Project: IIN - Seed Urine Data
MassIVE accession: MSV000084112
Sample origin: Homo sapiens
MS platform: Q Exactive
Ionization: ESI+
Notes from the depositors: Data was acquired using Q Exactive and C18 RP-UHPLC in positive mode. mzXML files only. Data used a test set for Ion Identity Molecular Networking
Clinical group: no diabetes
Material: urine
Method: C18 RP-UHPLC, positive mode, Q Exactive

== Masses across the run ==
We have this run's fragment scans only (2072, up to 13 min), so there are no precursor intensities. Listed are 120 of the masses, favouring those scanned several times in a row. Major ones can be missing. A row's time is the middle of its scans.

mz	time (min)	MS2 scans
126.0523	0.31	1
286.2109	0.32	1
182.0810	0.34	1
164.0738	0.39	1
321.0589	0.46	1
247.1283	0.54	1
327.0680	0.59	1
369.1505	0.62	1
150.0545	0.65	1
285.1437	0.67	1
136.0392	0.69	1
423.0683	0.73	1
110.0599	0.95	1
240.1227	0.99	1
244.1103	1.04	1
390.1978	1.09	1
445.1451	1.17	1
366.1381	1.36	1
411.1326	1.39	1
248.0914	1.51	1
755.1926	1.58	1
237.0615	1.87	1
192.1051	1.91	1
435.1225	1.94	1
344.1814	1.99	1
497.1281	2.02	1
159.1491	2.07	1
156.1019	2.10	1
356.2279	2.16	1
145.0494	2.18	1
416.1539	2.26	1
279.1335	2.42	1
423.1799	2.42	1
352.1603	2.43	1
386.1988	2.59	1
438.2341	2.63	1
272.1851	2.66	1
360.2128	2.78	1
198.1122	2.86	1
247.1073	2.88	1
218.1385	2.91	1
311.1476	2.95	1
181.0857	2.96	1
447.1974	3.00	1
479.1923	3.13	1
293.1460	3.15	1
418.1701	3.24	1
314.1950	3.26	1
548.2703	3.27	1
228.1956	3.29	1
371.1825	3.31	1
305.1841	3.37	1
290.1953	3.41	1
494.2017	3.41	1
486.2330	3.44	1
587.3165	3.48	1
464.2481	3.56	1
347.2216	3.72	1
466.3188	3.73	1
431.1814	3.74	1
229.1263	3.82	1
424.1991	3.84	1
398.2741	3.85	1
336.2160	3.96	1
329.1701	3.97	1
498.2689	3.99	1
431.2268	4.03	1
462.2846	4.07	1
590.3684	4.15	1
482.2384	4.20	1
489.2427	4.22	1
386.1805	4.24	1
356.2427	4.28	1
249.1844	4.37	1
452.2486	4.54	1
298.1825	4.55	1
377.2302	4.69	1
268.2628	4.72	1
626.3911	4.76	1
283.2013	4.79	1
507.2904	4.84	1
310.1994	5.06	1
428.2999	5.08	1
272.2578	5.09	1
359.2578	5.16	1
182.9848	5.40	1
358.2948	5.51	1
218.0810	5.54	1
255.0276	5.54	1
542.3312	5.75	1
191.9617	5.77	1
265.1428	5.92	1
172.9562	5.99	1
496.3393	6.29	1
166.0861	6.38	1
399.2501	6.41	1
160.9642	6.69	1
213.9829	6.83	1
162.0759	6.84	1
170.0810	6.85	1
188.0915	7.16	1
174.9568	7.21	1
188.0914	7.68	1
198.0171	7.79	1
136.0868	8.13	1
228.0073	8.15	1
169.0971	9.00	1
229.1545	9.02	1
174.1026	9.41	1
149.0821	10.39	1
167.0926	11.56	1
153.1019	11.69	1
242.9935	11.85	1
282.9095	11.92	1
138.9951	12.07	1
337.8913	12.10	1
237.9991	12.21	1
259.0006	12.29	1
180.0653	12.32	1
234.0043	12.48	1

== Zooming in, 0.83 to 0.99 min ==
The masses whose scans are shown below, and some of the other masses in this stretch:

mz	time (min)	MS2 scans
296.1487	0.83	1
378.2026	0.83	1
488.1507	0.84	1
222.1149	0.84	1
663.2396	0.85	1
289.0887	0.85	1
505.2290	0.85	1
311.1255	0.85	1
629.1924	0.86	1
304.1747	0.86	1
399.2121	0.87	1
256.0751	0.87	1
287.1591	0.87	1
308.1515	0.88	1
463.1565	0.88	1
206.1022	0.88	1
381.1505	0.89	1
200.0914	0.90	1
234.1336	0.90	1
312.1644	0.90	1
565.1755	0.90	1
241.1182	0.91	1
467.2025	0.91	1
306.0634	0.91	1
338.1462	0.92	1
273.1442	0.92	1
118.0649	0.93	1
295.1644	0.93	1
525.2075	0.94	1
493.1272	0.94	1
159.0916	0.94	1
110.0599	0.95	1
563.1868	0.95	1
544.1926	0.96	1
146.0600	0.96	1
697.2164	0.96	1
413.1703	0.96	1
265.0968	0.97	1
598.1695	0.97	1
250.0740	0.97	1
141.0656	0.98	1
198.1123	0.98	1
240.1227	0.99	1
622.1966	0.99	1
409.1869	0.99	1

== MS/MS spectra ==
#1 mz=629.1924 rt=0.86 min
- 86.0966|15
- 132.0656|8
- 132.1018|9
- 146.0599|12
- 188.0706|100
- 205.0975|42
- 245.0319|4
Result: By mass alone: 132.1018 C6H14NO2+, 132.0656 C5H10NO3+, 86.0966 C5H12N+.

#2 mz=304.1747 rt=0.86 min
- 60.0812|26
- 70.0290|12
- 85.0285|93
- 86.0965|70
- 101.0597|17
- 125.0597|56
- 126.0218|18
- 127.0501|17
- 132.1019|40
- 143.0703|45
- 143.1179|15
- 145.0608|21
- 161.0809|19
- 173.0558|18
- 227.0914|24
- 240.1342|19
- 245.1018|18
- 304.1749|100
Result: Fragments are those of a acylcarnitine. Mass fits CAR 7:1;O2, C14H25NO6, as [M+H]+.
Fragment ions: 60.0812: C3H10N+; 70.0290: C3H4NO+; 85.0285: C4H5O2+; 86.0965: C5H12N+; 101.0597: C5H9O2+; 125.0597: C7H9O2+; 132.1019: C6H14NO2+; 143.0703: C7H11O3+; 161.0809: C7H13O4+; 227.0914: C11H15O5+; 245.1018: C11H17O6+; 304.1749: C14H26NO6+ precursor

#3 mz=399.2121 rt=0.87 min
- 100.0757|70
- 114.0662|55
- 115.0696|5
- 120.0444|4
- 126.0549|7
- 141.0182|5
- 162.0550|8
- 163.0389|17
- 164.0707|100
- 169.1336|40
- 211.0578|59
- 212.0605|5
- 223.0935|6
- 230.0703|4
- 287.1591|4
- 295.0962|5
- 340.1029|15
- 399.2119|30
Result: By mass alone: 169.1336 C9H17N2O+, 126.0549 C6H8NO2+, 114.0662 C4H8N3O+, 100.0757 C5H10NO+.

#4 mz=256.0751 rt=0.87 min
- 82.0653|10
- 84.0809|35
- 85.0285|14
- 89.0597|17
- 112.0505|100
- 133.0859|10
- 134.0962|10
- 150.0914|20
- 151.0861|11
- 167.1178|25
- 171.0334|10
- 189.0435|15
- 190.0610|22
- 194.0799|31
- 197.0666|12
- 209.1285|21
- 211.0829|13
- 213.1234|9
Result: By mass alone: 150.0914 C9H12NO+, 134.0962 C9H12N+, 112.0505 C4H6N3O+, 89.0597 C4H9O2+, 85.0285 C4H5O2+, 84.0809 C5H10N+, 82.0653 C5H8N+.

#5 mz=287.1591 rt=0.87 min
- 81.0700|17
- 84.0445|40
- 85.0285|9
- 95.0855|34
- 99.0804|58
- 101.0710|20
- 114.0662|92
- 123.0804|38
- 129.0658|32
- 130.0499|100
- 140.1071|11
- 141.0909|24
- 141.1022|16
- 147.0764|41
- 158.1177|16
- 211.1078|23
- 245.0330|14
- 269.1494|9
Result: Likely formula C13H22N2O5 ([M+H]+, ion C13H23N2O5+). Confidence 0.79.
Fragment ions: 81.0700: C6H9+; 84.0445: C4H6NO+; 85.0285: C4H5O2+; 95.0855: C7H11+; 99.0804: C6H11O+; 101.0710: C4H9N2O+; 123.0804: C8H11O+; 129.0658: C5H9N2O2+; 130.0499: C5H8NO3+; 140.1071: C8H14NO+; 141.0909: C8H13O2+; 141.1022: C7H13N2O+; 147.0764: C5H11N2O3+; 158.1177: C8H16NO2+; 211.1078: C10H15N2O3+; 269.1494: C13H21N2O4+

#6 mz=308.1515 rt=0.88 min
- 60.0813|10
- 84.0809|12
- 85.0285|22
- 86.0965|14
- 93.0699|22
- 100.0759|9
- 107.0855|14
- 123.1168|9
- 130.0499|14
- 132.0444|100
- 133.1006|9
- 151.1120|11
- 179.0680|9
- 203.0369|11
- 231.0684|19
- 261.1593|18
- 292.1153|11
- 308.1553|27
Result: Ranked ion formulas (unconfirmed): C13H26NO5S+ 0.57. The first would be C13H25NO5S as [M+H]+. Assuming C13H26NO5S+: fragments: 231.0684 C10H15O4S+, 151.1120 C10H15O+, 133.1006 C10H13+, 132.0444 C8H6NO+, 130.0499 C5H8NO3+, 123.1168 C9H15+, 107.0855 C8H11+, 100.0759 C5H10NO+, 93.0699 C7H9+, 86.0965 C5H12N+, 85.0285 C4H5O2+, 84.0809 C5H10N+, 60.0813 C3H10N+.

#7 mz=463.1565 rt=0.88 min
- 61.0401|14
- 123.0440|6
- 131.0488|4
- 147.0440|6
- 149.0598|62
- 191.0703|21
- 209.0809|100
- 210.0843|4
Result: By mass alone: 123.0440 C7H7O2+. Ranked ion formulas (unconfirmed): C18H27N2O12+ 0.11.

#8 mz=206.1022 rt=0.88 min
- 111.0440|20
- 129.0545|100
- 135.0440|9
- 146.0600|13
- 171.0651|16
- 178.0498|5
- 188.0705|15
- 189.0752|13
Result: Likely formula C8H12O5 ([M+NH4]+, ion C8H16NO5+). Confidence 0.99.
Fragment ions: 111.0440: C6H7O2+; 129.0545: C6H9O3+; 135.0440: C8H7O2+; 171.0651: C8H11O4+; 189.0752: C8H13O5+
Ranked candidates for C8H12O5 [M+NH4]+: 2-[(2S,5R)-5-(carboxymethyl)oxolan-2-yl]acetic acid, O=C(O)CC1CCC(CC(=O)O)O1 28%; not listed 72%

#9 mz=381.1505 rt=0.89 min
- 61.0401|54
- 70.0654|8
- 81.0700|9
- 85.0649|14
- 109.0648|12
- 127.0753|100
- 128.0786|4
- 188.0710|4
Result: By mass alone: 127.0753 C7H11O2+, 109.0648 C7H9O+, 85.0649 C5H9O+, 81.0700 C6H9+, 70.0654 C4H8N+. Ranked ion formulas (unconfirmed): C14H25N2O10+ 0.41.

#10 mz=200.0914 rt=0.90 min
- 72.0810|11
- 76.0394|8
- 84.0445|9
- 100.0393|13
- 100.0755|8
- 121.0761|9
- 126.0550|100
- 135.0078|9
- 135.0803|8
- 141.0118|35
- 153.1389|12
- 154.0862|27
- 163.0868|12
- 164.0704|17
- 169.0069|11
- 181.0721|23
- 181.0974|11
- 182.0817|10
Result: Ion formula C9H14NO4+; adduct and structure open. Confidence 0.99.
Fragment ions: 72.0810: C4H10N+; 76.0394: C2H6NO2+; 84.0445: C4H6NO+; 100.0393: C4H6NO2+; 100.0755: C5H10NO+; 126.0550: C6H8NO2+; 154.0862: C8H12NO2+; 164.0704: C9H10NO2+; 182.0817: C9H12NO3+

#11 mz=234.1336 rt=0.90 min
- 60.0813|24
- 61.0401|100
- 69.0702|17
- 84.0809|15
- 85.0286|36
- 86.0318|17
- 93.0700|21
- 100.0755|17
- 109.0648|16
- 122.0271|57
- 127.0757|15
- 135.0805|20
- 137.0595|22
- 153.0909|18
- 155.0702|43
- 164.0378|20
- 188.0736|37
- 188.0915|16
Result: Ion formula C10H20NO5+; adduct and structure open. A better scan would help confirm this. Confidence 0.95.
Fragment ions: 69.0702: C5H9+; 85.0286: C4H5O2+; 93.0700: C7H9+; 109.0648: C7H9O+; 127.0757: C7H11O2+; 135.0805: C9H11O+; 137.0595: C8H9O2+; 153.0909: C9H13O2+; 155.0702: C8H11O3+; 188.0915: C8H14NO4+

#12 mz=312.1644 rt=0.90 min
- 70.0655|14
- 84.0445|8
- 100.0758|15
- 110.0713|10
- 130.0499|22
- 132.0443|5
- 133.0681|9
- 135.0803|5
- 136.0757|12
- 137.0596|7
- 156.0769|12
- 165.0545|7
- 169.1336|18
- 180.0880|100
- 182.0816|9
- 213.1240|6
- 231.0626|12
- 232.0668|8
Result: Ion formula C12H26NO8+; adduct and structure open. A better scan would help confirm this.

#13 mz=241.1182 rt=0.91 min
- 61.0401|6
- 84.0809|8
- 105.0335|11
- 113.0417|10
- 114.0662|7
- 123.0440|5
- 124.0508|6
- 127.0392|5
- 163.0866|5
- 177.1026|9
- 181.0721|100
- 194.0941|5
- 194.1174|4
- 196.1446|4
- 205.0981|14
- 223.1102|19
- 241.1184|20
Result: Ion formula C11H17N2O4+; adduct and structure open. A better scan would help confirm this.

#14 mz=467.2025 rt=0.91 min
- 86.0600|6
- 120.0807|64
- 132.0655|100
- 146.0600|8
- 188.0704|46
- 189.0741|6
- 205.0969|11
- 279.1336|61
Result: By mass alone: 132.0655 C5H10NO3+, 120.0807 C8H10N+, 86.0600 C4H8NO+. Ranked ion formulas (unconfirmed): C23H35N2O4S2+ 0.23.

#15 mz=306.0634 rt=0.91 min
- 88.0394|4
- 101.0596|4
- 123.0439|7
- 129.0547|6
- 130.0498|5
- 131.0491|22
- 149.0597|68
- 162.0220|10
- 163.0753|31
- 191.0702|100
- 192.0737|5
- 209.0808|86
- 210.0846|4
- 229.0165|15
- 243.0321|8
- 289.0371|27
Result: Tentative composition C11H16NO7S+. Another ion of the same compound would help confirm this. Confidence 0.68.
Fragment ions: 88.0394: C3H6NO2+; 101.0596: C5H9O2+; 123.0439: C7H7O2+; 129.0547: C6H9O3+; 130.0498: C5H8NO3+; 131.0491: C9H7O+; 149.0597: C9H9O2+; 162.0220: C5H8NO3S+; 163.0753: C10H11O2+; 209.0808: C11H13O4+; 229.0165: C9H9O5S+; 243.0321: C10H11O5S+; 289.0371: C11H13O7S+

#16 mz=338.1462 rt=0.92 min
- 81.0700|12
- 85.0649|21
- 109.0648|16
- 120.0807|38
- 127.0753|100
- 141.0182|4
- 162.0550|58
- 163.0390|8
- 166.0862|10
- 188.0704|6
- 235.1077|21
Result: By mass alone: 127.0753 C7H11O2+, 120.0807 C8H10N+, 109.0648 C7H9O+, 85.0649 C5H9O+, 81.0700 C6H9+.

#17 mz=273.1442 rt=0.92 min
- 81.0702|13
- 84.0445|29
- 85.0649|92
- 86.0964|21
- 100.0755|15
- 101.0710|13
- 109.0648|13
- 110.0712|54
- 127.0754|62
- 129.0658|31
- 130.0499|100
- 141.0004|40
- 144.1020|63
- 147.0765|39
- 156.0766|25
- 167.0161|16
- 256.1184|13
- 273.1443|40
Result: Likely formula C12H20N2O5 ([M+H]+, ion C12H21N2O5+). Confidence 0.82.
Fragment ions: 81.0702: C6H9+; 84.0445: C4H6NO+; 85.0649: C5H9O+; 86.0964: C5H12N+; 100.0755: C5H10NO+; 101.0710: C4H9N2O+; 109.0648: C7H9O+; 127.0754: C7H11O2+; 129.0658: C5H9N2O2+; 130.0499: C5H8NO3+; 144.1020: C7H14NO2+; 147.0765: C5H11N2O3+; 256.1184: C12H18NO5+; 273.1443: C12H21N2O5+ precursor

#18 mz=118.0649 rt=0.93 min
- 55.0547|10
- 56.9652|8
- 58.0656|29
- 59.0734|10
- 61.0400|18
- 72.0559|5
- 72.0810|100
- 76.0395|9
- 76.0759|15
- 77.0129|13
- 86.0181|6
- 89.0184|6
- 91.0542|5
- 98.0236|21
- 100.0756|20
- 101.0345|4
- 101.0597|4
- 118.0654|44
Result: Tentative composition C8H8N+.

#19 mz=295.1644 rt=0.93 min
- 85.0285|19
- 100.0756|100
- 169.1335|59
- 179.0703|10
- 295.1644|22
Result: Ion C15H23N2O4+; neutral C15H22N2O4, RDBE 6; structure open.
Fragment ions: 85.0285: C4H5O2+; 100.0756: C5H10NO+; 169.1335: C9H17N2O+; 179.0703: C10H11O3+; 295.1644: C15H23N2O4+ precursor

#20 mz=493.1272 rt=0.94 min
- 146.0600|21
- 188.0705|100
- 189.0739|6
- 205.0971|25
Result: Ranked ion formulas (unconfirmed): C22H25N2O9S+ 0.27.

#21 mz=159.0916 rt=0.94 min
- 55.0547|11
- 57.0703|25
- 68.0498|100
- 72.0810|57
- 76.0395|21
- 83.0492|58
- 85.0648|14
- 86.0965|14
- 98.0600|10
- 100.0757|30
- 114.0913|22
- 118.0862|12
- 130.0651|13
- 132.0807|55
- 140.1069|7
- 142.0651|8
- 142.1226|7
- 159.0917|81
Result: Tentative composition C10H11N2+.

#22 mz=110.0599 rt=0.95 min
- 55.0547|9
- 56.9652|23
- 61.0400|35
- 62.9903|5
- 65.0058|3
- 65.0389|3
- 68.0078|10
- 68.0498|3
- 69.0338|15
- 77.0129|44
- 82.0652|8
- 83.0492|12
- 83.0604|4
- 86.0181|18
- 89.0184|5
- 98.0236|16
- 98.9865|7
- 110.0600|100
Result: Tentative composition C6H8NO+. Much of the strong signal is not assigned to this ion.

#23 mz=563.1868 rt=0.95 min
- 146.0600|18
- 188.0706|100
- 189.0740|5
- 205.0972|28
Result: Ranked ion formulas (unconfirmed): C26H31N2O12+ 0.39.

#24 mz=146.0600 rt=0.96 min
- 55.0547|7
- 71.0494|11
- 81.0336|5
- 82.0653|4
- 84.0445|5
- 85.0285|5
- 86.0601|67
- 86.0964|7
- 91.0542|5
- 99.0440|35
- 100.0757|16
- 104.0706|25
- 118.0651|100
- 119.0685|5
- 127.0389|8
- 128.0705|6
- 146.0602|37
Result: Ion formula C9H8NO+; adduct and structure open. Possibly formed in the source.

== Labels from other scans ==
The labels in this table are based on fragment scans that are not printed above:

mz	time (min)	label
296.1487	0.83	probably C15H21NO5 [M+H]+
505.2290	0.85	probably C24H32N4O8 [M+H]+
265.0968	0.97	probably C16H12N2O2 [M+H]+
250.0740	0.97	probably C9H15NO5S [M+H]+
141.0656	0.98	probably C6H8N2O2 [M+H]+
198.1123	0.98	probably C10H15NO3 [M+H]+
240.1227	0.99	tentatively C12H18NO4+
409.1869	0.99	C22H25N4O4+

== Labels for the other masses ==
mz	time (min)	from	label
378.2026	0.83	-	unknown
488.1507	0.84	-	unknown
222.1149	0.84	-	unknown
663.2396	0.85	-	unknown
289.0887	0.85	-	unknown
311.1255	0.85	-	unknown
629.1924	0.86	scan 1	unknown
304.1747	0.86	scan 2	CAR 7:1;O2, C14H25NO6 [M+H]+
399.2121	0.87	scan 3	unknown
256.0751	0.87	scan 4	unknown
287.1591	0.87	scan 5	probably C13H22N2O5 [M+H]+
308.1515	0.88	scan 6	unknown
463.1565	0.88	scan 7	unknown
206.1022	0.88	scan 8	probably C8H12O5 [M+NH4]+
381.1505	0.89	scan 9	unknown
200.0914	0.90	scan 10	C9H14NO4+
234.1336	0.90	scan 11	probably C10H20NO5+
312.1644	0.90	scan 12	probably C12H26NO8+
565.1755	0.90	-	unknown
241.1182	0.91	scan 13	probably C11H17N2O4+
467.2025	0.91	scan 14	unknown
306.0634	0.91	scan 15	tentatively C11H16NO7S+
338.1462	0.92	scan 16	unknown
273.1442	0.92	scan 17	probably C12H20N2O5 [M+H]+
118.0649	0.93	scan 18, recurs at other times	tentatively C8H8N+ (perhaps background, or a peak's tail)
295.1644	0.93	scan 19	C15H23N2O4+
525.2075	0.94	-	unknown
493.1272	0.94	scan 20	unknown
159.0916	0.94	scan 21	tentatively C10H11N2+
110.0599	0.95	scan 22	tentatively C6H8NO+ (the spectrum may be mixed)
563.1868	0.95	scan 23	unknown
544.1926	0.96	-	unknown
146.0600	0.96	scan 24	probably C9H8NO+
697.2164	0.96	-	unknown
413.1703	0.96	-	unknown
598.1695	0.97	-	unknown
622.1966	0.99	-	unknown